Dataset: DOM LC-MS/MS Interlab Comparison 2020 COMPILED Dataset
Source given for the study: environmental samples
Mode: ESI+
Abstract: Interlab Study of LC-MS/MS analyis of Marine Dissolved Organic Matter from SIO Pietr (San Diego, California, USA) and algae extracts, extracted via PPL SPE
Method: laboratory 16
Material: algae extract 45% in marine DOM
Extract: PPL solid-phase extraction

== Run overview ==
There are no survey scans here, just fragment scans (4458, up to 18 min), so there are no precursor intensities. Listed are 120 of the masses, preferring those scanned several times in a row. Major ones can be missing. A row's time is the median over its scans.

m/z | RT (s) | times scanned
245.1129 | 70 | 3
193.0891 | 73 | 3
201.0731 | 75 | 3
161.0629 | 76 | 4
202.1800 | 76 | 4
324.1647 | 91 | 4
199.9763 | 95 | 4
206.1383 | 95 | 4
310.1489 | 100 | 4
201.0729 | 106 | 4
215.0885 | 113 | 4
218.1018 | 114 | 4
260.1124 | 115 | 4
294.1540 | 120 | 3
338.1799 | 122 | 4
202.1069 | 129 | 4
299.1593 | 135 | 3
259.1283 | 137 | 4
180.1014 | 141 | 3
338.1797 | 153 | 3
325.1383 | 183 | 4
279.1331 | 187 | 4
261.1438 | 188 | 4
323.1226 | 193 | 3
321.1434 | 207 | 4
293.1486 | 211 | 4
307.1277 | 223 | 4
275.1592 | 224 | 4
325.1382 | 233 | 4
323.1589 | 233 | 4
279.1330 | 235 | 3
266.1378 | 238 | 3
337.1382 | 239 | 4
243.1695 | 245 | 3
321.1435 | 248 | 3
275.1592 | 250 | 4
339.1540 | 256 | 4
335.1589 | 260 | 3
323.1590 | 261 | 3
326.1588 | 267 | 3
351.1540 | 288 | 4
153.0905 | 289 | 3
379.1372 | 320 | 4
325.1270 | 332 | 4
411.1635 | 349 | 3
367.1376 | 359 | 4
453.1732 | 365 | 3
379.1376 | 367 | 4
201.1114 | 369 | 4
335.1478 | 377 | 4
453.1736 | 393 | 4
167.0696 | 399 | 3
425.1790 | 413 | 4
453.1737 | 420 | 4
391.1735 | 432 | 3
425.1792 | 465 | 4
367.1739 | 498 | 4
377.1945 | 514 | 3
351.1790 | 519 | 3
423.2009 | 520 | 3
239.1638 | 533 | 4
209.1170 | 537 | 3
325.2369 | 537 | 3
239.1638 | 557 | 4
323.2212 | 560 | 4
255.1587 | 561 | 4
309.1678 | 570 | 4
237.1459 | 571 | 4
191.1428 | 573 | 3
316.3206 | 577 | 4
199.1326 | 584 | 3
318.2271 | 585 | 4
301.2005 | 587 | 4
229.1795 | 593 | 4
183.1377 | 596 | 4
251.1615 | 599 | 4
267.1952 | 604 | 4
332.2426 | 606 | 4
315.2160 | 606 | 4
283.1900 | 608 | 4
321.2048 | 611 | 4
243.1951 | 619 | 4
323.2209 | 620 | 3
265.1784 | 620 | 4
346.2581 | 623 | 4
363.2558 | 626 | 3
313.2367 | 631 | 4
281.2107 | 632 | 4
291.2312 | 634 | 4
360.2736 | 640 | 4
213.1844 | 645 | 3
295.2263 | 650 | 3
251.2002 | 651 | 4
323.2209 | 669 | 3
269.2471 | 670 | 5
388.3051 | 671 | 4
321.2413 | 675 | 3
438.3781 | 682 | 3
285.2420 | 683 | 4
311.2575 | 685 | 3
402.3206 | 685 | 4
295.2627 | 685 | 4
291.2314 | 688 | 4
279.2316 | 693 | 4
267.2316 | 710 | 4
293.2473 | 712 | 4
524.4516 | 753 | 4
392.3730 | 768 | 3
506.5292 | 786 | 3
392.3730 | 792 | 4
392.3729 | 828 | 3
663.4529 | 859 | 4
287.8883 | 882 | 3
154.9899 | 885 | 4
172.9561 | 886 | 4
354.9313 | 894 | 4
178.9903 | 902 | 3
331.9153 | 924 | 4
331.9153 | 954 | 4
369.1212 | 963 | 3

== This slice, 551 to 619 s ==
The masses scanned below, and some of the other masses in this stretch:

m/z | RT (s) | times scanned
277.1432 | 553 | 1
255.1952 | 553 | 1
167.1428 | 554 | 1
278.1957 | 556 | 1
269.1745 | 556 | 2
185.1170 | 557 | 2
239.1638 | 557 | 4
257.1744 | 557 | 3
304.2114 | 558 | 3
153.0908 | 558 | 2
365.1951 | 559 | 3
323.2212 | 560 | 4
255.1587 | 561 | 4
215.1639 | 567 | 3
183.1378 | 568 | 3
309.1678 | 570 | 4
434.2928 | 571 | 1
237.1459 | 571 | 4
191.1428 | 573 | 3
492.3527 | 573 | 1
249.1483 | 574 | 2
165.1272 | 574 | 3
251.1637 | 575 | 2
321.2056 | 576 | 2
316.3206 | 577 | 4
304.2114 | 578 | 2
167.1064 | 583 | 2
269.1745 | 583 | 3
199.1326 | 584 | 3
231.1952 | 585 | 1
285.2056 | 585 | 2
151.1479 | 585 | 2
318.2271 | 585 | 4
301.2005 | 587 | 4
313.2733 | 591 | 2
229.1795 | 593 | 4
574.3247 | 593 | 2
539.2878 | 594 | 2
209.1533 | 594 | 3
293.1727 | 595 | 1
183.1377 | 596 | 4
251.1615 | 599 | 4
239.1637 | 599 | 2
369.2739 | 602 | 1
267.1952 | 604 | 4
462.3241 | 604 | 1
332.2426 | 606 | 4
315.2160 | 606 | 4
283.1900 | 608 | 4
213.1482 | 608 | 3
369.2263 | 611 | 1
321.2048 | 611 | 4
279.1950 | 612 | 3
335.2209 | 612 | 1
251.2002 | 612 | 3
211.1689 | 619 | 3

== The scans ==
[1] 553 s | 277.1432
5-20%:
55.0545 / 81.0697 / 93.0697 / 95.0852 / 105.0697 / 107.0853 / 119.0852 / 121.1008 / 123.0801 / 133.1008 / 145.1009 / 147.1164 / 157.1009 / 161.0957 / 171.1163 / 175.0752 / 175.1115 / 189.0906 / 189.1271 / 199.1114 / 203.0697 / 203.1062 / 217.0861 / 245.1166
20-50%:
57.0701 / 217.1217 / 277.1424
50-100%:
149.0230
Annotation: Ion formula C16H21O4+; adduct and structure open.
Peaks:
277.1424: precursor
245.1166: C15H17O3+
217.1217: C14H17O2+
217.0861: C13H13O3+
203.1062: C13H15O2+
203.0697: C12H11O3+
199.1114: C14H15O+
189.1271: C13H17O+
189.0906: C12H13O2+
175.1115: C12H15O+
175.0752: C11H11O2+
171.1163: C13H15+
161.0957: C11H13O+
157.1009: C12H13+
149.0230: C8H5O3+
147.1164: C11H15+
145.1009: C11H13+
133.1008: C10H13+
123.0801: C8H11O+
121.1008: C9H13+
119.0852: C9H11+
107.0853: C8H11+
105.0697: C8H9+
95.0852: C7H11+
93.0697: C7H9+
81.0697: C6H9+
57.0701: C4H9+
55.0545: C4H7+

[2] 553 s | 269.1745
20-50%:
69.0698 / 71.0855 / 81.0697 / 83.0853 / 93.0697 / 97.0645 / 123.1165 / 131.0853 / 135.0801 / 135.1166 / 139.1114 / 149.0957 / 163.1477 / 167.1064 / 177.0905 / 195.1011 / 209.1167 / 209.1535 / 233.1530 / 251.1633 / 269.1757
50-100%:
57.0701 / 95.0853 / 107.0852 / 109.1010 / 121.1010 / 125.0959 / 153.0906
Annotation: Ion formula C15H25O4+; adduct and structure open.
Peaks:
269.1757: precursor
251.1633: C15H23O3+
233.1530: C15H21O2+
209.1535: C13H21O2+
209.1167: C12H17O3+
195.1011: C11H15O3+
167.1064: C10H15O2+
163.1477: C12H19+
153.0906: C9H13O2+
149.0957: C10H13O+
139.1114: C9H15O+
135.1166: C10H15+
135.0801: C9H11O+
131.0853: C10H11+
125.0959: C8H13O+
123.1165: C9H15+
121.1010: C9H13+
109.1010: C8H13+
107.0852: C8H11+
97.0645: C6H9O+
95.0853: C7H11+
93.0697: C7H9+
83.0853: C6H11+
81.0697: C6H9+
71.0855: C5H11+
69.0698: C5H9+
57.0701: C4H9+

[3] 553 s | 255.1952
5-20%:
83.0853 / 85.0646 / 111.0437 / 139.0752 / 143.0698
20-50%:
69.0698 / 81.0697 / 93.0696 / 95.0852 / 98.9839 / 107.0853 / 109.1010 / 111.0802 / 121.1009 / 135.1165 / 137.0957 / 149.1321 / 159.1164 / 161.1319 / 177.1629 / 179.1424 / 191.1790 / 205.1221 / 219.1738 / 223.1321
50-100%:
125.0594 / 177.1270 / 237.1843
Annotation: Ion formula C15H27O3+; adduct and structure open.
Peaks:
237.1843: C15H25O2+
219.1738: C15H23O+
191.1790: C14H23+
179.1424: C12H19O+
177.1629: C13H21+
177.1270: C12H17O+
161.1319: C12H17+
159.1164: C12H15+
149.1321: C11H17+
143.0698: C7H11O3+
139.0752: C8H11O2+
137.0957: C9H13O+
135.1165: C10H15+
125.0594: C7H9O2+
121.1009: C9H13+
111.0802: C7H11O+
111.0437: C6H7O2+
109.1010: C8H13+
107.0853: C8H11+
95.0852: C7H11+
93.0696: C7H9+
85.0646: C5H9O+
83.0853: C6H11+
81.0697: C6H9+
69.0698: C5H9+

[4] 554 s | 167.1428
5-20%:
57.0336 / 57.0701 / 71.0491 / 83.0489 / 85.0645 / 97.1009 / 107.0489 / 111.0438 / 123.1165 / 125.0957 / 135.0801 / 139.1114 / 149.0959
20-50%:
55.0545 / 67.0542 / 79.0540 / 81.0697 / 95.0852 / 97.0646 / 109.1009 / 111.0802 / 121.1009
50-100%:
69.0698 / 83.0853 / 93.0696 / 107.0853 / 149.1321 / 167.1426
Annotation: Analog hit: 12-Hydroxy lauric acid | O=C(O)CCCCCCCCCCCO | [M+H-2H2O]+ | delta -14.0157 | -CH2. 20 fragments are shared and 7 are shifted. Ion formula C11H19O+. The formula is firmer than the structure.
Peaks:
167.1426: precursor
149.1321: C11H17+
139.1114: C9H15O+
125.0957: C8H13O+
123.1165: C9H15+
121.1009: C9H13+
111.0802: C7H11O+
109.1009: C8H13+
107.0853: C8H11+
97.1009: C7H13+
97.0646: C6H9O+
95.0852: C7H11+
93.0696: C7H9+
85.0645: C5H9O+
83.0853: C6H11+
83.0489: C5H7O+
81.0697: C6H9+
79.0540: C6H7+
71.0491: C4H7O+
69.0698: C5H9+
67.0542: C5H7+
57.0701: C4H9+
57.0336: C3H5O+
55.0545: C4H7+

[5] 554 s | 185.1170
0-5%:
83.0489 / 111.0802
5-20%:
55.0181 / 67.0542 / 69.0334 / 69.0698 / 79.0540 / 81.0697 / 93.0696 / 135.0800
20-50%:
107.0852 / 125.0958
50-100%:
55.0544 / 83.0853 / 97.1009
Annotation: Level 3: related to the [M+H-H2O]+ ion of Azelaic acid, O=C(O)CCCCCCCC(=O)O, with +CH2 (+14.0157 Da). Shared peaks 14, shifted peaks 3. Ion formula C10H17O3+. Likely change: one more CH2 (methylated form or homolog).
Peaks:
135.0800: C9H11O+
125.0958: C8H13O+
111.0802: C7H11O+
107.0852: C8H11+
97.1009: C7H13+
93.0696: C7H9+
83.0853: C6H11+
83.0489: C5H7O+
81.0697: C6H9+
79.0540: C6H7+
69.0698: C5H9+
69.0334: C4H5O+
67.0542: C5H7+
55.0544: C4H7+
55.0181: C3H3O+

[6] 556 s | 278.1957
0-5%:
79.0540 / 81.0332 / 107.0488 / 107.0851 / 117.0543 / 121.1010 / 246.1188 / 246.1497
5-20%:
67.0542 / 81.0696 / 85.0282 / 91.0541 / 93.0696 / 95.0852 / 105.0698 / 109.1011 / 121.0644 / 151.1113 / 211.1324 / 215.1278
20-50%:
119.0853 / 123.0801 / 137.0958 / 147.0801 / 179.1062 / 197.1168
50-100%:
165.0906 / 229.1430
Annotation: C13H28NO5+; most likely C13H24O5 as [M+NH4]+. No structure assigned.
Peaks:
229.1430: C12H21O4+
215.1278: C11H19O4+
211.1324: C12H19O3+
197.1168: C11H17O3+
179.1062: C11H15O2+
165.0906: C10H13O2+
151.1113: C10H15O+
147.0801: C10H11O+
137.0958: C9H13O+
123.0801: C8H11O+
121.0644: C8H9O+
119.0853: C9H11+
109.1011: C8H13+
107.0488: C7H7O+
105.0698: C8H9+
95.0852: C7H11+
93.0696: C7H9+
91.0541: C7H7+
85.0282: C4H5O2+
81.0696: C6H9+
81.0332: C5H5O+
79.0540: C6H7+
67.0542: C5H7+

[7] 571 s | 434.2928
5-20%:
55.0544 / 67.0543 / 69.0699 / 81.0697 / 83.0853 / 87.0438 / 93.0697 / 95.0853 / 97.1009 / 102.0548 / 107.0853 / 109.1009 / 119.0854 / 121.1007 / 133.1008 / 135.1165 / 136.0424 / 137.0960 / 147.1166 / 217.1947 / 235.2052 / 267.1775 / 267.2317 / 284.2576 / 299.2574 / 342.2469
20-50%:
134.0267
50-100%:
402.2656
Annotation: C22H44NO5S+; most likely C22H43NO5S as [M+H]+. No structure assigned.
Peaks:
402.2656: C21H40NO4S+
299.2574: C18H35O3+
284.2576: C17H34NO2+
267.2317: C17H31O2+
235.2052: C16H27O+
217.1947: C16H25+
147.1166: C11H15+
137.0960: C9H13O+
136.0424: C4H10NO2S+
135.1165: C10H15+
134.0267: C4H8NO2S+
133.1008: C10H13+
121.1007: C9H13+
119.0854: C9H11+
109.1009: C8H13+
107.0853: C8H11+
102.0548: C4H8NO2+
97.1009: C7H13+
95.0853: C7H11+
93.0697: C7H9+
87.0438: C4H7O2+
83.0853: C6H11+
81.0697: C6H9+
69.0699: C5H9+
67.0543: C5H7+
55.0544: C4H7+

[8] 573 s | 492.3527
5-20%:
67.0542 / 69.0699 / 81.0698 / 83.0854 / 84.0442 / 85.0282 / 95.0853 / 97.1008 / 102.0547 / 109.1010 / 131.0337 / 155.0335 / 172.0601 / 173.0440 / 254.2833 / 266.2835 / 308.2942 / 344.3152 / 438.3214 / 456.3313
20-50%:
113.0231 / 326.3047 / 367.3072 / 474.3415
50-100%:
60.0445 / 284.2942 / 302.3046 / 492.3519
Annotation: C25H50NO8+; most likely C25H49NO8 as [M+H]+. No structure assigned.
Peaks:
492.3519: precursor
474.3415: C25H48NO7+
456.3313: C25H46NO6+
438.3214: C25H44NO5+
344.3152: C20H42NO3+
326.3047: C20H40NO2+
308.2942: C20H38NO+
302.3046: C18H40NO2+
284.2942: C18H38NO+
266.2835: C18H36N+
254.2833: C17H36N+
173.0440: C7H9O5+
172.0601: C7H10NO4+
155.0335: C7H7O4+
131.0337: C5H7O4+
113.0231: C5H5O3+
109.1010: C8H13+
102.0547: C4H8NO2+
97.1008: C7H13+
95.0853: C7H11+
85.0282: C4H5O2+
84.0442: C4H6NO+
83.0854: C6H11+
81.0698: C6H9+
69.0699: C5H9+
67.0542: C5H7+
60.0445: C2H6NO+

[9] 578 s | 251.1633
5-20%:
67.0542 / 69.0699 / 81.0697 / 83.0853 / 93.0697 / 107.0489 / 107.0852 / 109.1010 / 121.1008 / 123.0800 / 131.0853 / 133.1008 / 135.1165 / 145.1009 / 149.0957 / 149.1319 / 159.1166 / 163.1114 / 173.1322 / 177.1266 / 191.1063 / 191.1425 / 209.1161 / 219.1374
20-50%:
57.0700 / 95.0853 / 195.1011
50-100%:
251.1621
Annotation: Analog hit: 2-Methyl-6-methylidene-9-propan-2-yl-11-oxatricyclo[6.2.1.01,5]undecan-8-ol | C=C1CC2(O)OC3(CC2C(C)C)C(C)CCC13 | [M+H-H2O]+ | delta +31.9898 | +O2. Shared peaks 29, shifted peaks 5. That gives C15H23O3+. Treat the relationship as a lead only.
Peaks:
251.1621: precursor
209.1161: C12H17O3+
195.1011: C11H15O3+
191.1425: C13H19O+
191.1063: C12H15O2+
177.1266: C12H17O+
173.1322: C13H17+
163.1114: C11H15O+
159.1166: C12H15+
149.1319: C11H17+
149.0957: C10H13O+
145.1009: C11H13+
135.1165: C10H15+
133.1008: C10H13+
131.0853: C10H11+
123.0800: C8H11O+
121.1008: C9H13+
109.1010: C8H13+
107.0852: C8H11+
95.0853: C7H11+
93.0697: C7H9+
83.0853: C6H11+
81.0697: C6H9+
69.0699: C5H9+
67.0542: C5H7+
57.0700: C4H9+

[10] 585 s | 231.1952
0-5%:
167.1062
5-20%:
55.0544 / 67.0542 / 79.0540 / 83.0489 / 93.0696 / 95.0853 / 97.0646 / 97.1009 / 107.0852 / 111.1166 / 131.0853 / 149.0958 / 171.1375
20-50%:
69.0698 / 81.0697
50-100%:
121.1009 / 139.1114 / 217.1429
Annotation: C13H27O3+; most likely C13H26O3 as [M+H]+. No structure assigned.
Peaks:
171.1375: C10H19O2+
121.1009: C9H13+
111.1166: C8H15+
107.0852: C8H11+
97.1009: C7H13+
97.0646: C6H9O+
95.0853: C7H11+
93.0696: C7H9+
83.0489: C5H7O+
81.0697: C6H9+
79.0540: C6H7+
69.0698: C5H9+
67.0542: C5H7+
55.0544: C4H7+

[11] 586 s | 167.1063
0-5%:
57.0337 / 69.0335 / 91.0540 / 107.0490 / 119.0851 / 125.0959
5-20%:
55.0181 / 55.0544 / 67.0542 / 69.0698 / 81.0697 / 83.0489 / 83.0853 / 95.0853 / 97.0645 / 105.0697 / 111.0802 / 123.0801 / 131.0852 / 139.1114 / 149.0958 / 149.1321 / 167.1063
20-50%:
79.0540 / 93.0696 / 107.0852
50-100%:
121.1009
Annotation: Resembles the [M+H]+ spectrum of FA 9:2 (m/z 155.1067); the precursor differs by +C. (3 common, 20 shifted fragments) That gives C10H14O2 ([M+H]+). The link is tentative.
Peaks:
167.1063: precursor
149.0958: C10H13O+
131.0852: C10H11+
123.0801: C8H11O+
121.1009: C9H13+
119.0851: C9H11+
111.0802: C7H11O+
107.0852: C8H11+
107.0490: C7H7O+
105.0697: C8H9+
97.0645: C6H9O+
95.0853: C7H11+
93.0696: C7H9+
91.0540: C7H7+
83.0853: C6H11+
83.0489: C5H7O+
81.0697: C6H9+
79.0540: C6H7+
69.0698: C5H9+
69.0335: C4H5O+
67.0542: C5H7+
57.0337: C3H5O+
55.0544: C4H7+

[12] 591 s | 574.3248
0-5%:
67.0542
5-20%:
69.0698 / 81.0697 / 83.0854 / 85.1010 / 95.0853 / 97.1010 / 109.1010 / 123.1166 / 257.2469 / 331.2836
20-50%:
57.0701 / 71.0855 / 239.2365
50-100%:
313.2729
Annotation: A weak lead: SQMG 16:0, C25H48O11S, [M+NH4]+.
Peaks:
331.2836: C19H39O4+
313.2729: C19H37O3+
257.2469: C16H33O2+
239.2365: C16H31O+
123.1166: C9H15+
109.1010: C8H13+
97.1010: C7H13+
95.0853: C7H11+
85.1010: C6H13+
83.0854: C6H11+
81.0697: C6H9+
71.0855: C5H11+
69.0698: C5H9+
67.0542: C5H7+
57.0701: C4H9+

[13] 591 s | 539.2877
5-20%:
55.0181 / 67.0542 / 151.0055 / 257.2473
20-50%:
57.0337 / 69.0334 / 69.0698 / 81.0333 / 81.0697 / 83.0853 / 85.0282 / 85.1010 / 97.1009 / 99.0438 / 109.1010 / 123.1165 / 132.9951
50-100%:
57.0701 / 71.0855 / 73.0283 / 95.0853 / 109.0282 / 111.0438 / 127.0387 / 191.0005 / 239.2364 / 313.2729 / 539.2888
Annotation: Comes out with scan 12, and the two masses fit one molecule, C25H48O11S, as [M+NH4]+ there and [M+H-H2O]+ here. The ion is then C25H47O10S+.
Peaks:
539.2888: precursor
313.2729: C19H37O3+
257.2473: C16H33O2+
239.2364: C16H31O+
191.0005: C6H7O5S+
151.0055: C4H7O4S+
132.9951: C4H5O3S+
127.0387: C6H7O3+
123.1165: C9H15+
111.0438: C6H7O2+
109.1010: C8H13+
109.0282: C6H5O2+
99.0438: C5H7O2+
97.1009: C7H13+
95.0853: C7H11+
85.1010: C6H13+
85.0282: C4H5O2+
83.0853: C6H11+
81.0697: C6H9+
81.0333: C5H5O+
73.0283: C3H5O2+
71.0855: C5H11+
69.0698: C5H9+
69.0334: C4H5O+
67.0542: C5H7+
57.0701: C4H9+
57.0337: C3H5O+
55.0181: C3H3O+

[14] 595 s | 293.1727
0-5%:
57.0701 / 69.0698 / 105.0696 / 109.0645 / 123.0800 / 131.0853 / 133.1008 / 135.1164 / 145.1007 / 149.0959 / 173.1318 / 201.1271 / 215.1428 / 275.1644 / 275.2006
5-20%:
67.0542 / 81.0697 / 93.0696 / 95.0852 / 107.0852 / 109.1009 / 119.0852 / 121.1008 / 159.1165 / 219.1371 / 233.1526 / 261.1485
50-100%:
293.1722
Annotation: Ion formula C15H26NaO4+; adduct and structure open. This ion alone may not settle the call.
Peaks:
293.1722: precursor
233.1526: C15H21O2+
219.1371: C14H19O2+
215.1428: C15H19O+
201.1271: C14H17O+
173.1318: C13H17+
159.1165: C12H15+
149.0959: C10H13O+
145.1007: C11H13+
135.1164: C10H15+
133.1008: C10H13+
131.0853: C10H11+
123.0800: C8H11O+
121.1008: C9H13+
119.0852: C9H11+
109.1009: C8H13+
109.0645: C7H9O+
107.0852: C8H11+
105.0696: C8H9+
95.0852: C7H11+
93.0696: C7H9+
81.0697: C6H9+
69.0698: C5H9+
67.0542: C5H7+
57.0701: C4H9+

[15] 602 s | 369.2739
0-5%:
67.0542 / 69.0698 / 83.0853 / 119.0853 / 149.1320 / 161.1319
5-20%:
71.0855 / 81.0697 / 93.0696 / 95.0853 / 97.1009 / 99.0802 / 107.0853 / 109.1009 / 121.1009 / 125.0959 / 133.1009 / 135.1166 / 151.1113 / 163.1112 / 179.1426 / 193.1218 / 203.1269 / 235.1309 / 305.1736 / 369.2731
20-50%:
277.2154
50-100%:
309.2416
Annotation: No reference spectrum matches. Formula: undetermined. Fragments with one fitting formula: 163.1112 C11H15O+, 151.1113 C10H15O+, 135.1166 C10H15+, 133.1009 C10H13+, 125.0959 C8H13O+, 121.1009 C9H13+, 109.1009 C8H13+, 107.0853 C8H11+, 99.0802 C6H11O+, 97.1009 C7H13+, 95.0853 C7H11+, 93.0696 C7H9+, 81.0697 C6H9+, 71.0855 C5H11+.

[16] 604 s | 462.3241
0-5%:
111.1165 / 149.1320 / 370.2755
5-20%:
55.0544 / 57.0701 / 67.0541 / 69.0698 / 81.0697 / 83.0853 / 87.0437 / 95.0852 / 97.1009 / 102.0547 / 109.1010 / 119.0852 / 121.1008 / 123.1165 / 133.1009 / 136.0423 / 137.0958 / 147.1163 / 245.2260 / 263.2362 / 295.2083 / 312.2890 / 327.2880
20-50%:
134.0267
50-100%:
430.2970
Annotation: Ion formula C24H48NO5S+; adduct and structure open. Class: Carboxylic acids and derivatives.
Peaks:
430.2970: C23H44NO4S+
370.2755: C21H40NO2S+
327.2880: C20H39O3+
312.2890: C19H38NO2+
263.2362: C18H31O+
245.2260: C18H29+
149.1320: C11H17+
147.1163: C11H15+
137.0958: C9H13O+
136.0423: C4H10NO2S+
134.0267: C4H8NO2S+
133.1009: C10H13+
123.1165: C9H15+
121.1008: C9H13+
119.0852: C9H11+
111.1165: C8H15+
109.1010: C8H13+
102.0547: C4H8NO2+
97.1009: C7H13+
95.0852: C7H11+
87.0437: C4H7O2+
83.0853: C6H11+
81.0697: C6H9+
69.0698: C5H9+
67.0541: C5H7+
57.0701: C4H9+
55.0544: C4H7+

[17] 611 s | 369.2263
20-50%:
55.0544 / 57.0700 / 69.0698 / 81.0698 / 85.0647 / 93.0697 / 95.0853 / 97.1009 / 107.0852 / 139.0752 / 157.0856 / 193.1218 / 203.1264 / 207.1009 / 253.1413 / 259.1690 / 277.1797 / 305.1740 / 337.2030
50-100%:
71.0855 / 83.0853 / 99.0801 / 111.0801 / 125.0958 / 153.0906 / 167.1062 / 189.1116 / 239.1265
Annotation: Ion formula C20H33O6+; adduct and structure open.
Peaks:
305.1740: C18H25O4+
277.1797: C17H25O3+
259.1690: C17H23O2+
239.1265: C13H19O4+
207.1009: C12H15O3+
203.1264: C10H19O4+
193.1218: C12H17O2+
189.1116: C9H17O4+
167.1062: C10H15O2+
157.0856: C8H13O3+
153.0906: C9H13O2+
139.0752: C8H11O2+
125.0958: C8H13O+
111.0801: C7H11O+
107.0852: C8H11+
99.0801: C6H11O+
97.1009: C7H13+
95.0853: C7H11+
93.0697: C7H9+
85.0647: C5H9O+
83.0853: C6H11+
81.0698: C6H9+
71.0855: C5H11+
69.0698: C5H9+
57.0700: C4H9+
55.0544: C4H7+

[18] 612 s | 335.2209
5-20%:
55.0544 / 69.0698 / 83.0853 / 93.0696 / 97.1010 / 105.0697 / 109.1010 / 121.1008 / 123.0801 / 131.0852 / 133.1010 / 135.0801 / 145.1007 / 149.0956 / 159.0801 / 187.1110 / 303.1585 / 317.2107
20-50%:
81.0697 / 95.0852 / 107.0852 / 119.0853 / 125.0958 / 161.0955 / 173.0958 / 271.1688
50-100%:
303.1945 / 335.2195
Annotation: Ion formula C20H31O4+; adduct and structure open.
Peaks:
335.2195: precursor
317.2107: C20H29O3+
303.1945: C19H27O3+
271.1688: C18H23O2+
187.1110: C13H15O+
173.0958: C12H13O+
161.0955: C11H13O+
159.0801: C11H11O+
149.0956: C10H13O+
145.1007: C11H13+
135.0801: C9H11O+
133.1010: C10H13+
131.0852: C10H11+
125.0958: C8H13O+
123.0801: C8H11O+
121.1008: C9H13+
119.0853: C9H11+
109.1010: C8H13+
107.0852: C8H11+
105.0697: C8H9+
97.1010: C7H13+
95.0852: C7H11+
93.0696: C7H9+
83.0853: C6H11+
81.0697: C6H9+
69.0698: C5H9+
55.0544: C4H7+

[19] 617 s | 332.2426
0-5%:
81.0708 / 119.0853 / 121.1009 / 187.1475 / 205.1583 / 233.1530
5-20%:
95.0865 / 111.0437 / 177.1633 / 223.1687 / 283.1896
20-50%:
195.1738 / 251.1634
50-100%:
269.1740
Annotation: C17H34NO5+; most likely C17H30O5 as [M+NH4]+. No structure assigned.
Peaks:
283.1896: C16H27O4+
269.1740: C15H25O4+
251.1634: C15H23O3+
223.1687: C14H23O2+
205.1583: C14H21O+
195.1738: C13H23O+
187.1475: C14H19+
177.1633: C13H21+
119.0853: C9H11+
111.0437: C6H7O2+

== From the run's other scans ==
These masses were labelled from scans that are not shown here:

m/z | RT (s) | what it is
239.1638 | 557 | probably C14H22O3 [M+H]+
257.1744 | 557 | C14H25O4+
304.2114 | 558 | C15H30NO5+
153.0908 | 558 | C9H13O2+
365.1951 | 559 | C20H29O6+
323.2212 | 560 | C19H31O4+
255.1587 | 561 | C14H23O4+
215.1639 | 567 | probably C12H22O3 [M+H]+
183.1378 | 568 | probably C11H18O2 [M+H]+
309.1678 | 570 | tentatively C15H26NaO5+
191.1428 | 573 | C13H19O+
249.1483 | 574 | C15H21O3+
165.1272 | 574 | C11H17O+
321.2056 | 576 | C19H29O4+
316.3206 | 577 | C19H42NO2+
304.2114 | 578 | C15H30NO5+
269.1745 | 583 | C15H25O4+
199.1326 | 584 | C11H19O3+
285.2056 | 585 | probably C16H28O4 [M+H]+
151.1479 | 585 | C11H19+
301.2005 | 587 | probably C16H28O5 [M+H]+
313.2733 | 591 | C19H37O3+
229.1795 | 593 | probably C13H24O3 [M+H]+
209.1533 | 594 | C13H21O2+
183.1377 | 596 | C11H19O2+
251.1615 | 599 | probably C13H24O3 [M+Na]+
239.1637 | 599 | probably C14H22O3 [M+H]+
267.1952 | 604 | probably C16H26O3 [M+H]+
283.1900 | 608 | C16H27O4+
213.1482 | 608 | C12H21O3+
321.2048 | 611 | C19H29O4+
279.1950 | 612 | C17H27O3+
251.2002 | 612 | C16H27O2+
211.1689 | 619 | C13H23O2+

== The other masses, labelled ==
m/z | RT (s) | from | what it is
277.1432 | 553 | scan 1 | C16H21O4+
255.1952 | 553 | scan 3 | C15H27O3+
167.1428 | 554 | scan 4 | C11H19O+
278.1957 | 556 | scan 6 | probably C13H24O5 [M+NH4]+
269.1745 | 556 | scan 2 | C15H25O4+
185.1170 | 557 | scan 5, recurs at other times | C10H17O3+ (perhaps background, or a peak's tail)
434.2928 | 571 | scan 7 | probably C22H43NO5S [M+H]+
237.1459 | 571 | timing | probably [M+Na]+ of the molecule that gives 215.1639 (C12H22O3)
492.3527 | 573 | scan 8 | probably C25H49NO8 [M+H]+
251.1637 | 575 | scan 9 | C15H23O3+
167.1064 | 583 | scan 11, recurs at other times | probably C10H14O2 [M+H]+ (perhaps background, or a peak's tail)
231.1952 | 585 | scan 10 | probably C13H26O3 [M+H]+
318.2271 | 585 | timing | probably [M+NH4]+ of the molecule that gives 301.2005 (C16H28O5)
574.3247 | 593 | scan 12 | tentatively SQMG 16:0, C25H48O11S [M+NH4]+
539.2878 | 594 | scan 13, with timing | probably [M+H-H2O]+ of the molecule that gives 574.3247 (tentatively SQMG 16:0)
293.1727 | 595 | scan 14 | probably C15H26NaO4+
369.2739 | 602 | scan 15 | no label
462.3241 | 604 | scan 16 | C24H48NO5S+
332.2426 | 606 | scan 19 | probably C17H30O5 [M+NH4]+
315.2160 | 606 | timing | probably [M+H]+ of the molecule that gives 332.2426 (C17H30O5)
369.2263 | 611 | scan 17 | C20H33O6+, in a PEG-type series, so probably a contaminant
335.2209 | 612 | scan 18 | C20H31O4+

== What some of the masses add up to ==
- At 567 s, 2 masses probably come from one molecule, C12H22O3: 215.1639 [M+H]+ and 237.1459 [M+Na]+.
- At 587 s, 2 masses probably come from one molecule, C16H28O5: 301.2005 [M+H]+ and 318.2271 [M+NH4]+.
- At 593 s, 2 masses probably come from one molecule, tentatively SQMG 16:0 (C25H48O11S): 574.3247 [M+NH4]+ and 539.2878 [M+H-H2O]+.
- At 606 s, 2 masses probably come from one molecule, C17H30O5: 332.2426 [M+NH4]+ and 315.2160 [M+H]+.